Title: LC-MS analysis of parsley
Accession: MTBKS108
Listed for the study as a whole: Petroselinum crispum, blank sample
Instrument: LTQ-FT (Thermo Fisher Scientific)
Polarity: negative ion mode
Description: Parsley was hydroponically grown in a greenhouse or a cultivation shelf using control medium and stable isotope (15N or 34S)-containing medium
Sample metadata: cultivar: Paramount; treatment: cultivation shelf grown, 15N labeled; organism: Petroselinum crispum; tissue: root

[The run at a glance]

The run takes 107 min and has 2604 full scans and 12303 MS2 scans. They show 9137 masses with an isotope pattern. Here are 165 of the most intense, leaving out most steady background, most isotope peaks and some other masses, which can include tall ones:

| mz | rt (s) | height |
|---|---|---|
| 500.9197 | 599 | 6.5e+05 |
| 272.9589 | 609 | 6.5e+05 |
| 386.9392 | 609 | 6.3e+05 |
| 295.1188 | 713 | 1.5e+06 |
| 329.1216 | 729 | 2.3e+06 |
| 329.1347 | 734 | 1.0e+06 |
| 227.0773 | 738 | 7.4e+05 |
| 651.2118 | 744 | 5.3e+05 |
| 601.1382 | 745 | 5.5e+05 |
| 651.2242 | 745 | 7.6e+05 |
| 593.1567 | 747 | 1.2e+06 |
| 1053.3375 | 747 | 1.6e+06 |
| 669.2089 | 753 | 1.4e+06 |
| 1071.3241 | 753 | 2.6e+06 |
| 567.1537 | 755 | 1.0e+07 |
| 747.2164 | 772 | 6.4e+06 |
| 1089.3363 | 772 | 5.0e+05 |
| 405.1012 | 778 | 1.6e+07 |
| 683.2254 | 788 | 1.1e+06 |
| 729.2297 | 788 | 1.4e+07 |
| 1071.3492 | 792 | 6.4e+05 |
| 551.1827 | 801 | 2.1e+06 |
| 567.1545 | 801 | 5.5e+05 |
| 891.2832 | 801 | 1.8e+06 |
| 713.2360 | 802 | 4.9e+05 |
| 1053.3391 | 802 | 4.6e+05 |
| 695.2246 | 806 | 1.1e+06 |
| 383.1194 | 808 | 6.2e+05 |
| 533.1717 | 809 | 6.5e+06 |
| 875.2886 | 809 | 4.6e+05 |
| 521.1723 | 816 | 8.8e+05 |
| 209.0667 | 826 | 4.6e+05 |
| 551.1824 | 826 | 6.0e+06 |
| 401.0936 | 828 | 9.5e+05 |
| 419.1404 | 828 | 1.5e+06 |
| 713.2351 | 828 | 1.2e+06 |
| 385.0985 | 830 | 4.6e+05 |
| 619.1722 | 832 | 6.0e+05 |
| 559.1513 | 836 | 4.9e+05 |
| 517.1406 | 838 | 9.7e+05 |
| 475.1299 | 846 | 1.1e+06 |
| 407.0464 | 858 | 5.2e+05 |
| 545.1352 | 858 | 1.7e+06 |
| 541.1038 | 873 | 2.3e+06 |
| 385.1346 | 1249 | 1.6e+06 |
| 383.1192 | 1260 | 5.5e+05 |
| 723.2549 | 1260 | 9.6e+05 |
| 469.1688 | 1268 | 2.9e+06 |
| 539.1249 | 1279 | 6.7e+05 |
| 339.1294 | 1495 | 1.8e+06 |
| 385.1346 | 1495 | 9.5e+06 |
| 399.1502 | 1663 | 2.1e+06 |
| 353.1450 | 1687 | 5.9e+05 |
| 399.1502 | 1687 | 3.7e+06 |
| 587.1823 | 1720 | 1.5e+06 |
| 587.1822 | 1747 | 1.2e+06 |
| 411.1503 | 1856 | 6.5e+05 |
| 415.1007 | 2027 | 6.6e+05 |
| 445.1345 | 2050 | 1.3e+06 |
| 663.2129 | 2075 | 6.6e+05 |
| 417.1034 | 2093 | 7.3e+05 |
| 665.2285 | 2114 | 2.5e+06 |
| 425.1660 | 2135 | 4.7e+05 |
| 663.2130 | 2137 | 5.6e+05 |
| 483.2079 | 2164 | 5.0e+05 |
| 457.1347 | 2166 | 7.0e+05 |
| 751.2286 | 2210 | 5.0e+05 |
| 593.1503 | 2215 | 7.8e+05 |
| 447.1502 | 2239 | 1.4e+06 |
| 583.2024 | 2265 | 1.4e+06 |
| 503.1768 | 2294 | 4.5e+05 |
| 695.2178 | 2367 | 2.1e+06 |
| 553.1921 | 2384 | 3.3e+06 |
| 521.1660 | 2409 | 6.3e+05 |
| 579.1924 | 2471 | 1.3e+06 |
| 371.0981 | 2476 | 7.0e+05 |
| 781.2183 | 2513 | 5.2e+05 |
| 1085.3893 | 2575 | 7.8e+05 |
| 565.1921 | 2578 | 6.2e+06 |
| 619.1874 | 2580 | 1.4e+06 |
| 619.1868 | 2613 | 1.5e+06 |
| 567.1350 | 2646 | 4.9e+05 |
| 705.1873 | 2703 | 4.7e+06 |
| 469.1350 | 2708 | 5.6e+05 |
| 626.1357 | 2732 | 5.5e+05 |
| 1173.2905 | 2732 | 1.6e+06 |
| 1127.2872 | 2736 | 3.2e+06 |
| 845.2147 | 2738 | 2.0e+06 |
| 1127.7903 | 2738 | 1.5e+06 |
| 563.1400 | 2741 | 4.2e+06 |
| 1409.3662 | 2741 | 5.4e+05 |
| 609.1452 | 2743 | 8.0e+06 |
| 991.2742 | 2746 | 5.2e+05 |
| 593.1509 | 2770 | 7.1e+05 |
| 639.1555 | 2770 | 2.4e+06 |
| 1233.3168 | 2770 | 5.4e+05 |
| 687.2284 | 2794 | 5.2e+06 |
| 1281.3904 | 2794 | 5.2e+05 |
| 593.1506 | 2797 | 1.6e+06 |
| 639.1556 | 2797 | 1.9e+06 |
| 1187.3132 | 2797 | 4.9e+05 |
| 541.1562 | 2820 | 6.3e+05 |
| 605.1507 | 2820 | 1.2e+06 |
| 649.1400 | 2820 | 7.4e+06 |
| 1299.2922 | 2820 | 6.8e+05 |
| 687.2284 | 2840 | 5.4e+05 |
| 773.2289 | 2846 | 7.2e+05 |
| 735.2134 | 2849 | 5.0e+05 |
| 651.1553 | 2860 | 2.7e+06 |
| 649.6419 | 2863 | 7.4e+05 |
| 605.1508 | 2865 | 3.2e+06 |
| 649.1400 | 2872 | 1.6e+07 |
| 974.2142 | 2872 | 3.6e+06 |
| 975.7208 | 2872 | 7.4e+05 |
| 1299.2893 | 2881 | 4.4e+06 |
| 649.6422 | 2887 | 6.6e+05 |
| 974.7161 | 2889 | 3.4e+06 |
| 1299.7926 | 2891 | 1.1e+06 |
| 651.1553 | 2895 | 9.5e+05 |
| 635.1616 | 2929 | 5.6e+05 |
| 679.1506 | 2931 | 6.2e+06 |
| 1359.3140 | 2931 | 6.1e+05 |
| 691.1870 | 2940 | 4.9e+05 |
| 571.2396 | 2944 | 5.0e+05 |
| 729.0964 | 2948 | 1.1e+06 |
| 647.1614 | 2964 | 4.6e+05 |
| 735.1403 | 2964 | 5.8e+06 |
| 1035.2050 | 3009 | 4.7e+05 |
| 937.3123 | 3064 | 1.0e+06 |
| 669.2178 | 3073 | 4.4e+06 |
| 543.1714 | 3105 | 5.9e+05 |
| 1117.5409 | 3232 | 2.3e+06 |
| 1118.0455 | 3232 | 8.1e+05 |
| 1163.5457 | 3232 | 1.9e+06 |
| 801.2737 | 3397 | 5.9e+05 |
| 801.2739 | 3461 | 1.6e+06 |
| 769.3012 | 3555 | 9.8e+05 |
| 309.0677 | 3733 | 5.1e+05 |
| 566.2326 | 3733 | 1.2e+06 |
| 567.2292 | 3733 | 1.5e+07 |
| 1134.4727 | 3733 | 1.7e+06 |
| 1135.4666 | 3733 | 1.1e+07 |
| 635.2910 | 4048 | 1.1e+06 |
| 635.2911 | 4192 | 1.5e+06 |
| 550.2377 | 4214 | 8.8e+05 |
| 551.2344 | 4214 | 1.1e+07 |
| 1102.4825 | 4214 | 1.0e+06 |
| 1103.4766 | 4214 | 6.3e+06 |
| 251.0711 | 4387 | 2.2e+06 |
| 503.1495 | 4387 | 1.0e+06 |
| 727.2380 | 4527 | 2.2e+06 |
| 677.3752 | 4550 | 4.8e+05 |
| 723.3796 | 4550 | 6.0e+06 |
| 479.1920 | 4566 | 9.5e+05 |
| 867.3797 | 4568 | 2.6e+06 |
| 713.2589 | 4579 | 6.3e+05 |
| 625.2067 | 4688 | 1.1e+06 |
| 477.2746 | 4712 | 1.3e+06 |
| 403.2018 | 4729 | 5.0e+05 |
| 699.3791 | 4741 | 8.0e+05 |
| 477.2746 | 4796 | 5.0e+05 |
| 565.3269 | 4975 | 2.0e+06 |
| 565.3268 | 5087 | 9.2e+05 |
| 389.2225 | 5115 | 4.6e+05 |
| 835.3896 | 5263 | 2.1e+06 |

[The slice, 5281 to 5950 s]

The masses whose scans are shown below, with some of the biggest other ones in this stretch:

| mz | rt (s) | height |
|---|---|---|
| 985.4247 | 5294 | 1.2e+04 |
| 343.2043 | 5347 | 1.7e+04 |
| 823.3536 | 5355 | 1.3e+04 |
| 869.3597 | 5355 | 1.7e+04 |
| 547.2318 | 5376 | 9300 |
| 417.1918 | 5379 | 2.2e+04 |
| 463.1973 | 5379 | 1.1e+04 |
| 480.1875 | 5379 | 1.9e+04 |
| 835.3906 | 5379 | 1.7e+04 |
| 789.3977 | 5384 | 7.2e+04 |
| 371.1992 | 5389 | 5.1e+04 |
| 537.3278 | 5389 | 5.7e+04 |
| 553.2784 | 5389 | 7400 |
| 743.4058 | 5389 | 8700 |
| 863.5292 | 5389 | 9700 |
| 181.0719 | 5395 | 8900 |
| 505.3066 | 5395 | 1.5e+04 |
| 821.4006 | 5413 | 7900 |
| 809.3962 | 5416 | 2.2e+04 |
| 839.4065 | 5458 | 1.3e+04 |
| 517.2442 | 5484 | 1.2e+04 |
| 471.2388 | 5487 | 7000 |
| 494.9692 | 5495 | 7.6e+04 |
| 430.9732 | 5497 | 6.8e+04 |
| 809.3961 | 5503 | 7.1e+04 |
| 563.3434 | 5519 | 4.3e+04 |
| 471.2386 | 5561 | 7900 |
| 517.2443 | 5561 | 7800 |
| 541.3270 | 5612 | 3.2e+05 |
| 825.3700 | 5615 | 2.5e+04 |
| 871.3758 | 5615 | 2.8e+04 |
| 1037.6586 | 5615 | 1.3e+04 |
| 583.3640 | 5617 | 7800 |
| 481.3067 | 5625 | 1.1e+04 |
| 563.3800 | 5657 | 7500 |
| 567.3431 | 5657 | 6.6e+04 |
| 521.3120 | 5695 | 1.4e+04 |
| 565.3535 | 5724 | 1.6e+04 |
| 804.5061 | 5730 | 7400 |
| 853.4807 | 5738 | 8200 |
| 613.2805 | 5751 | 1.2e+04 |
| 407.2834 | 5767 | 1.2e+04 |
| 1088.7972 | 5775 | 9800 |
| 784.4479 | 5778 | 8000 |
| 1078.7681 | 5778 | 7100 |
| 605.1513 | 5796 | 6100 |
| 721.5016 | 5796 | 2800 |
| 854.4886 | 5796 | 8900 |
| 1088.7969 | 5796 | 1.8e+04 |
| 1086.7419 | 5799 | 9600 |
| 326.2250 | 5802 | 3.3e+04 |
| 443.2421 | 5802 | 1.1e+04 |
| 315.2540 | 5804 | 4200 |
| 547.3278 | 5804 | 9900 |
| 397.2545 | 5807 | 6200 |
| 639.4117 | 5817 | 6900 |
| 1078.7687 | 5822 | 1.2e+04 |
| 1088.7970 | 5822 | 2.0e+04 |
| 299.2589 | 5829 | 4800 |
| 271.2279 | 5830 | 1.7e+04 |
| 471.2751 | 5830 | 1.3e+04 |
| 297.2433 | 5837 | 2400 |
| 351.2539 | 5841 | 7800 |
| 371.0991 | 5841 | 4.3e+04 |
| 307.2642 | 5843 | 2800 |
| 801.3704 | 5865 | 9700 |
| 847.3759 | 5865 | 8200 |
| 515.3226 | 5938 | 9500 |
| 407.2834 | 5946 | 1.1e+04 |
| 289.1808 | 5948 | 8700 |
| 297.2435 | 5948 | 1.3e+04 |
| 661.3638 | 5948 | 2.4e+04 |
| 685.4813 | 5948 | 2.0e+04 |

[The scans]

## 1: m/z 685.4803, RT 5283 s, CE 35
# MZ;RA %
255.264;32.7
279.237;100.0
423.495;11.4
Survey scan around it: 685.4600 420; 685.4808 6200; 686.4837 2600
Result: Best ion formula, uncertain: C38H70O8P-. Some main peaks are unassigned, so the spectrum may be mixed.

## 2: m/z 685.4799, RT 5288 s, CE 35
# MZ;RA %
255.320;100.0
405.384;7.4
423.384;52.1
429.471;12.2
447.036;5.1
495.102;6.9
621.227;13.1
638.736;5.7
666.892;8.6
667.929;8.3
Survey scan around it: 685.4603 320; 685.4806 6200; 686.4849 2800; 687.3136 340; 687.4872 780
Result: Best ion formula, uncertain: C38H70O8P-. This scan alone may not settle the call. Some main peaks are unassigned, so the spectrum may be mixed.

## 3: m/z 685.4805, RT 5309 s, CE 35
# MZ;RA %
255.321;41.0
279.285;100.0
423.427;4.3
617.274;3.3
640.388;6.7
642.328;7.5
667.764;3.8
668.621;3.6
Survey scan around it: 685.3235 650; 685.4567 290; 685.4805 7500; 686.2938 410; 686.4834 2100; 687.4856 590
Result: Best ion formula, uncertain: C38H70O8P-. This scan alone may not settle the call. Some main peaks are unassigned, so the spectrum may be mixed.

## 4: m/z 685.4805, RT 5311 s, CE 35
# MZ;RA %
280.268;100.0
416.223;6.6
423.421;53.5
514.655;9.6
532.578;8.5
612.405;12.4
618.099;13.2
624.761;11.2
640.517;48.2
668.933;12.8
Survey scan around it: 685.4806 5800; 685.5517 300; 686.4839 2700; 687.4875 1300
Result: Best ion formula, uncertain: C38H70O8P-. This scan alone may not settle the call. Some main peaks are unassigned, so the spectrum may be mixed.

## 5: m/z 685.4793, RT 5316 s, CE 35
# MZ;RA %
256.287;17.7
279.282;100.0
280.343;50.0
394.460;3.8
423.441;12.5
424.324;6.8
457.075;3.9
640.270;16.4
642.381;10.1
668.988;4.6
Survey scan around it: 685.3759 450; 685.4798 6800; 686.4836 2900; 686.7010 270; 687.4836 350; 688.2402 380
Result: Best ion formula, uncertain: C38H70O8P-. This scan alone may not settle the call. Some main peaks are unassigned, so the spectrum may be mixed.

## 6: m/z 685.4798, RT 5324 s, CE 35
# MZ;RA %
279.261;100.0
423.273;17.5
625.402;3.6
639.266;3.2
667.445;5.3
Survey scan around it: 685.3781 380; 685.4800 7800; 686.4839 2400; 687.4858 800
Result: Best ion formula, uncertain: C38H70O8P-. This scan alone may not settle the call. Some main peaks are unassigned, so the spectrum may be mixed.

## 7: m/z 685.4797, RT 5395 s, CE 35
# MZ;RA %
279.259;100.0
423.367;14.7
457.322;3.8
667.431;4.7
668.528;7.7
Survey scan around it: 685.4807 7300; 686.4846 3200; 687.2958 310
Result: Ion formula C38H70O8P-; adduct and structure open. This scan alone may not settle the call. Some main peaks are unassigned, so the spectrum may be mixed.

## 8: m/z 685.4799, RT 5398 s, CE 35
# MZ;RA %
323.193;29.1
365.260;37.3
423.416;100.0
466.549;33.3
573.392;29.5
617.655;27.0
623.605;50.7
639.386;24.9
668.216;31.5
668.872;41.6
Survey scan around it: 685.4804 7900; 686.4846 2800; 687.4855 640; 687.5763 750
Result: Ion formula C38H70O8P-; adduct and structure open. This scan alone may not settle the call. Some main peaks are unassigned, so the spectrum may be mixed.

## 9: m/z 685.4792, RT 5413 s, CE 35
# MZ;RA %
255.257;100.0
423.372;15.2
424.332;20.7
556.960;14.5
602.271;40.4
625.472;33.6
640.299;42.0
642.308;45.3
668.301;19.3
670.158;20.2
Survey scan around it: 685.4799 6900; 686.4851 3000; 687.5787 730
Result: Ion formula C38H70O8P-; adduct and structure open. This scan alone may not settle the call. Some main peaks are unassigned, so the spectrum may be mixed.

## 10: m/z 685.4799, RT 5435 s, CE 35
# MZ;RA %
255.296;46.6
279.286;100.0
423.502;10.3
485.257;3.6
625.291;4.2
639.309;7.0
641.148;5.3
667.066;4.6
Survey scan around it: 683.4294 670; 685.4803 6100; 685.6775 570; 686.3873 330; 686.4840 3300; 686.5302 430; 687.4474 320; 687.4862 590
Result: Best ion formula, uncertain: C38H70O8P-. This scan alone may not settle the call. Some main peaks are unassigned, so the spectrum may be mixed.

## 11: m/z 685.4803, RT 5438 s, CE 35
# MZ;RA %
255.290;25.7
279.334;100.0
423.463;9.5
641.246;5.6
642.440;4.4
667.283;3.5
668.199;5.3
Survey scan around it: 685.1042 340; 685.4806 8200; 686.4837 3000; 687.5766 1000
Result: Best ion formula, uncertain: C38H70O8P-. This scan alone may not settle the call. Some main peaks are unassigned, so the spectrum may be mixed.

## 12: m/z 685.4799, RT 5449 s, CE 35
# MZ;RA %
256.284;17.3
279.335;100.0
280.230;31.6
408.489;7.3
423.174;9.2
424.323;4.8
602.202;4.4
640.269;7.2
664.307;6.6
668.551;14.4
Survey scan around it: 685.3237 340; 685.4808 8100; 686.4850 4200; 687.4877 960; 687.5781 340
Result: Best ion formula, uncertain: C38H70O8P-. This scan alone may not settle the call. Some main peaks are unassigned, so the spectrum may be mixed.

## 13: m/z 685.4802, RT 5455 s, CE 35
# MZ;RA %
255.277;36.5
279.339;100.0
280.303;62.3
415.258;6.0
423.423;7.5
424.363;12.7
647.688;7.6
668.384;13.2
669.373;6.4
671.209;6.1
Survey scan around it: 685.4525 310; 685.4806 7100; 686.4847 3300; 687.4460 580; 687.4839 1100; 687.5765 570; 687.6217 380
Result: Best ion formula, uncertain: C38H70O8P-. This scan alone may not settle the call. Some main peaks are unassigned, so the spectrum may be mixed.

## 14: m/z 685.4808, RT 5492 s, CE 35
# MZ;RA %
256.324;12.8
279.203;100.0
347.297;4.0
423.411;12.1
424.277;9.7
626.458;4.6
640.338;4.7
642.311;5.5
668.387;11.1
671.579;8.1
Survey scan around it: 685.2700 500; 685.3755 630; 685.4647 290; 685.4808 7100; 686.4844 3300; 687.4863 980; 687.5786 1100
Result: Best ion formula, uncertain: C38H70O8P-. This scan alone may not settle the call. Some main peaks are unassigned, so the spectrum may be mixed.

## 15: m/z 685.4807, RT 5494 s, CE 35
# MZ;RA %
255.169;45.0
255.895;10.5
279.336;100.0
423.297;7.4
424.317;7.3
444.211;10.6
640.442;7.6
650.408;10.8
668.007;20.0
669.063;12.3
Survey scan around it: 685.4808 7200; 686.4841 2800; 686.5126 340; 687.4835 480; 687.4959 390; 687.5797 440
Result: Best ion formula, uncertain: C38H70O8P-. This scan alone may not settle the call. Some main peaks are unassigned, so the spectrum may be mixed.

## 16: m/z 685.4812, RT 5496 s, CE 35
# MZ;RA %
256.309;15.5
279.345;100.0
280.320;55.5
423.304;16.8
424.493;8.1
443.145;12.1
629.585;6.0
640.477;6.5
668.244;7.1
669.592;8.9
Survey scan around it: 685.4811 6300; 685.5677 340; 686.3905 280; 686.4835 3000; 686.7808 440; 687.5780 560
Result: Best ion formula, uncertain: C38H70O8P-. This scan alone may not settle the call. Some main peaks are unassigned, so the spectrum may be mixed.

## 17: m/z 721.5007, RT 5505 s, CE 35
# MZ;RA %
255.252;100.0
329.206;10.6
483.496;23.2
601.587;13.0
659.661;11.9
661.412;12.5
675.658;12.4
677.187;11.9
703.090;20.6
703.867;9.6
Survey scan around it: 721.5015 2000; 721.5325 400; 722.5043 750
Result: Best ion formula, uncertain: C38H74O10P-. Some main peaks are unassigned, so the spectrum may be mixed.

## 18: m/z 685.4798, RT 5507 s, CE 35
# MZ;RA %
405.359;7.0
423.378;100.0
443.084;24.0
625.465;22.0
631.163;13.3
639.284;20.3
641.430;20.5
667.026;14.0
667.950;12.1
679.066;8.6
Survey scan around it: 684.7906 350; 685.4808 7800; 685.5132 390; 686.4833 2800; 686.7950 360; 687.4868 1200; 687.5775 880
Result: Best ion formula, uncertain: C38H70O8P-. This scan alone may not settle the call.

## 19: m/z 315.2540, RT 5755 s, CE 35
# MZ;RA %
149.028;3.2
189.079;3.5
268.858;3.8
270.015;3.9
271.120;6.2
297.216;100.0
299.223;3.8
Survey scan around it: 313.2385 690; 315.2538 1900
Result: Best ion formula, uncertain: C18H35O4-. Some main peaks are unassigned, so the spectrum may be mixed.

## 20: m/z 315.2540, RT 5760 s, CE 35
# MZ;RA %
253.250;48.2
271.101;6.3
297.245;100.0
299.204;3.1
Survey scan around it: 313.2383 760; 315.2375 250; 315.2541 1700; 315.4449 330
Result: Likely formula C18H36O4 ([M-H]-, ion C18H35O4-). Estimated probability 0.95.
Possible structures for C18H36O4 [M-H]- (probability): 9,10-Dihydroxystearic acid, CCCCCCCCC(O)C(O)CCCCCCCC(=O)O 0.28 | 9,18-dihydroxyoctadecanoic acid, O=C(O)CCCCCCCC(O)CCCCCCCCCO 0.08 | 10,18-dihydroxyoctadecanoic acid, O=C(O)CCCCCCCCC(O)CCCCCCCCO 0.07 | 12,18-dihydroxyoctadecanoate, O=C(O)CCCCCCCCCCC(O)CCCCCCO 0.05 | other 0.52
Peak formulas, by exact mass: 297.245 C18H33O3- loss of H2O

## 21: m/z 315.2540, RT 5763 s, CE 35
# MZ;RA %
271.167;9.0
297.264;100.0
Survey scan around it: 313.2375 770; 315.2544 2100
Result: Best ion formula, uncertain: C18H35O4-. Some main peaks are unassigned, so the spectrum may be mixed.

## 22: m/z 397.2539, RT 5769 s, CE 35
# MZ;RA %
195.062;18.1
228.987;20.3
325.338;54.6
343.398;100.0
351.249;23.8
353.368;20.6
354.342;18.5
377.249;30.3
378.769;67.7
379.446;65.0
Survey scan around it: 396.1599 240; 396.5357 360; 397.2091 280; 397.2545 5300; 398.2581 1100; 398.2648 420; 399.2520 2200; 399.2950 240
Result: Mass differences fit HF to 377.249, CH2O2 to 351.249. No formula scored well. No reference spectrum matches.

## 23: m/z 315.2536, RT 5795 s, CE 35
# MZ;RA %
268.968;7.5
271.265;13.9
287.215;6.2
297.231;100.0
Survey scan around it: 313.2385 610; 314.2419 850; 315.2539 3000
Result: Best ion formula, uncertain: C18H35O4-. Some main peaks are unassigned, so the spectrum may be mixed.

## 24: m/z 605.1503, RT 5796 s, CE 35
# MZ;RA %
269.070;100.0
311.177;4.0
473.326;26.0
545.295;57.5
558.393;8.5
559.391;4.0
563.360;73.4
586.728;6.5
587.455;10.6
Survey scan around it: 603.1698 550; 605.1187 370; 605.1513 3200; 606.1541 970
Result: Best ion formula, uncertain: C28H29O15-. Some main peaks are unassigned, so the spectrum may be mixed.

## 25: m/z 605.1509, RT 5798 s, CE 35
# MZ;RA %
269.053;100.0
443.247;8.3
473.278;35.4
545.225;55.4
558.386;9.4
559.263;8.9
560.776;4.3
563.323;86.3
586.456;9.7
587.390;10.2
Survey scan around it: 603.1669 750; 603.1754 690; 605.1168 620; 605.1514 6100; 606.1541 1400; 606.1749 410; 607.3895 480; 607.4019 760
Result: Best ion formula, uncertain: C28H29O15-. This scan alone may not settle the call. Some main peaks are unassigned, so the spectrum may be mixed.

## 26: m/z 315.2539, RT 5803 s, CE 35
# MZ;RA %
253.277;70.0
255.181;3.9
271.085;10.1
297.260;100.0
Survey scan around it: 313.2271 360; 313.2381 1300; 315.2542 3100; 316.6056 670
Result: Best ion formula, uncertain: C18H35O4-. Some main peaks are unassigned, so the spectrum may be mixed.

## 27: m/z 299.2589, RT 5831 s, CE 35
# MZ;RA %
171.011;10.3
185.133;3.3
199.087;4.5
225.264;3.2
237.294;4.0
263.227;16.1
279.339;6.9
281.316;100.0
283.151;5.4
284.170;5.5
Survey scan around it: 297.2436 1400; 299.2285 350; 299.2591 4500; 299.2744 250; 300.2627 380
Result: Best ion formula, uncertain: C18H35O3-. Some main peaks are unassigned, so the spectrum may be mixed.

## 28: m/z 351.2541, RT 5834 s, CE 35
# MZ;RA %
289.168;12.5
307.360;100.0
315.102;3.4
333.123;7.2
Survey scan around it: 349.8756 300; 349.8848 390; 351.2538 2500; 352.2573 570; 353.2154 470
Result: Best ion formula, uncertain: C21H35O4-. Some main peaks are unassigned, so the spectrum may be mixed.

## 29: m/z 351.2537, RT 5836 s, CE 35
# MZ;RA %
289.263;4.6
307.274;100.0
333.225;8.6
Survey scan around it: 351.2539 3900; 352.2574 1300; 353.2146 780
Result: Best ion formula, uncertain: C21H35O4-. Some main peaks are unassigned, so the spectrum may be mixed.

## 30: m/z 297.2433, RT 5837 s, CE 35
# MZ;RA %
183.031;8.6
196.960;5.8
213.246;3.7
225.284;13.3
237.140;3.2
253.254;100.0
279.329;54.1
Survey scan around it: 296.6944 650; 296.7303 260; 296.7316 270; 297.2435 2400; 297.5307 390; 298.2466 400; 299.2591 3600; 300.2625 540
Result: Best ion formula, uncertain: C18H33O3-. Another ion of the same compound would help confirm this. Estimated probability 0.56.
Peak formulas, by exact mass: 253.254 C17H33O- loss of CO2

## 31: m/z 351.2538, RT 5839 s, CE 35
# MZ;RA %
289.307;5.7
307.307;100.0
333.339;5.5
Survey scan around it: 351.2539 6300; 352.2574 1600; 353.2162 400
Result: Best ion formula, uncertain: C21H35O4-. Some main peaks are unassigned, so the spectrum may be mixed.

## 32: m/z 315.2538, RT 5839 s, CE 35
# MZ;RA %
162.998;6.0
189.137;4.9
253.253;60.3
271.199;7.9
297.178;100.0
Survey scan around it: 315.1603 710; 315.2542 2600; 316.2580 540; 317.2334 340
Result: Best ion formula, uncertain: C18H35O4-. Some main peaks are unassigned, so the spectrum may be mixed.

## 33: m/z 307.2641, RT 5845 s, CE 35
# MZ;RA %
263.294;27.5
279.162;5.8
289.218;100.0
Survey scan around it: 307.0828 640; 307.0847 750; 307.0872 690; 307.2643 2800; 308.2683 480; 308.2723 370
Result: Best ion formula, uncertain: C20H35O2-. Some main peaks are unassigned, so the spectrum may be mixed.

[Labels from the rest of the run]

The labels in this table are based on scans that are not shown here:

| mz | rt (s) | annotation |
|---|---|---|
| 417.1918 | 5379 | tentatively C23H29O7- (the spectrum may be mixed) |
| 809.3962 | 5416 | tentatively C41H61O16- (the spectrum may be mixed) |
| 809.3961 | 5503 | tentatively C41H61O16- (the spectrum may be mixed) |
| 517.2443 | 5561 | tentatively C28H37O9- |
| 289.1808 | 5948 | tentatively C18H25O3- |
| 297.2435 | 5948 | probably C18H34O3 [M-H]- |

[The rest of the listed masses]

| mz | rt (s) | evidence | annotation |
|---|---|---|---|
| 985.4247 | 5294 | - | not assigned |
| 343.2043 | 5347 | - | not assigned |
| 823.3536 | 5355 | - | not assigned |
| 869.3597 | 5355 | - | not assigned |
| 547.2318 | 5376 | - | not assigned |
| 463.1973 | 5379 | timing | probably [M+HCOO]- of the molecule that gives 417.1918 (tentatively C23H30O7) |
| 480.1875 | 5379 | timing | probably [M+NO3]- of the molecule that gives 417.1918 (tentatively C23H30O7) |
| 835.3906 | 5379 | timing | probably [2M-H]- of the molecule that gives 417.1918 (tentatively C23H30O7) |
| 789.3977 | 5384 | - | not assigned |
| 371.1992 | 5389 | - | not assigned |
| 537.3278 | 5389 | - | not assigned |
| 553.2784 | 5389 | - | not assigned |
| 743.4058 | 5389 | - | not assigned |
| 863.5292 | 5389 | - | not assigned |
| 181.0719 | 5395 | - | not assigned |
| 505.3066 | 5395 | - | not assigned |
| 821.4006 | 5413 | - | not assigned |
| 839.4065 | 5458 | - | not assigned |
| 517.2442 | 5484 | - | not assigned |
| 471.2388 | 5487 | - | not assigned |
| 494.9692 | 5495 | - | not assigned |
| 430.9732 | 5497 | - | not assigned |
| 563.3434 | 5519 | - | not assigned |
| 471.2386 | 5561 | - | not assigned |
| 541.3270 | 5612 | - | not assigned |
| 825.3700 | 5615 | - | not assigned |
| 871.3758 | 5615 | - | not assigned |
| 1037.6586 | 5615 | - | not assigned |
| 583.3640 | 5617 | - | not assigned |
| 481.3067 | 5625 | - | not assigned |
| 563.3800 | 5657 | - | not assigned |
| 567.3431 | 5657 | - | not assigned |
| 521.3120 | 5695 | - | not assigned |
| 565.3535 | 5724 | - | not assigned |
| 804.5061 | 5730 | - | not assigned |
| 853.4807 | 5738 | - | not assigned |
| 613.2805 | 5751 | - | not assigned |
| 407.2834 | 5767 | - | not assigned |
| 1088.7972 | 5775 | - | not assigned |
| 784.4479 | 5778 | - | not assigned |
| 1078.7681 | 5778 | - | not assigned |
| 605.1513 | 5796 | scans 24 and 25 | tentatively C28H29O15- (the spectrum may be mixed) |
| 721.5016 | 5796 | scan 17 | tentatively C38H74O10P- (the spectrum may be mixed) |
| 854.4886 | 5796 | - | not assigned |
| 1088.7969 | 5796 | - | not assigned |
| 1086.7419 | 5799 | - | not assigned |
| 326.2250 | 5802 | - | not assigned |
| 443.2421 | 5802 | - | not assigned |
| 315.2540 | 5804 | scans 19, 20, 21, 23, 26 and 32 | probably C18H36O4 [M-H]- |
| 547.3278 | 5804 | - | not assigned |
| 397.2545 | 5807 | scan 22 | not assigned |
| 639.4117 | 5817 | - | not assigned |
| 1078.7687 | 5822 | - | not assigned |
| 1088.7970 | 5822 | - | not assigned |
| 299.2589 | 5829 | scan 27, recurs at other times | tentatively C18H35O3- (the spectrum may be mixed) (perhaps background, or a peak's tail) |
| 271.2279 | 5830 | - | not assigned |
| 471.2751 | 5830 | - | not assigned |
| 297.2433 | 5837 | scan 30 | tentatively C18H33O3- |
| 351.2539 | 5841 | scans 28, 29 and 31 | tentatively C21H35O4- (the spectrum may be mixed) |
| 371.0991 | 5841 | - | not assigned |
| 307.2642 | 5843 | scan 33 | tentatively C20H35O2- (the spectrum may be mixed) |
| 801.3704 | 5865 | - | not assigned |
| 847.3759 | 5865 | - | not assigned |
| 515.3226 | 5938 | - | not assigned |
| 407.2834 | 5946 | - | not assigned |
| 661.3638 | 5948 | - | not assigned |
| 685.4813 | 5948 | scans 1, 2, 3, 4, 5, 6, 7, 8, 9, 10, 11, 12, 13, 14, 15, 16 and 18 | tentatively C38H70O8P- (the spectrum may be mixed) |

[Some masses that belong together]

- At 5379 s, 4 masses probably come from one molecule, C23H30O7: 417.1918 [M-H]-, 463.1973 [M+HCOO]-, 480.1875 [M+NO3]- and 835.3906 [2M-H]-.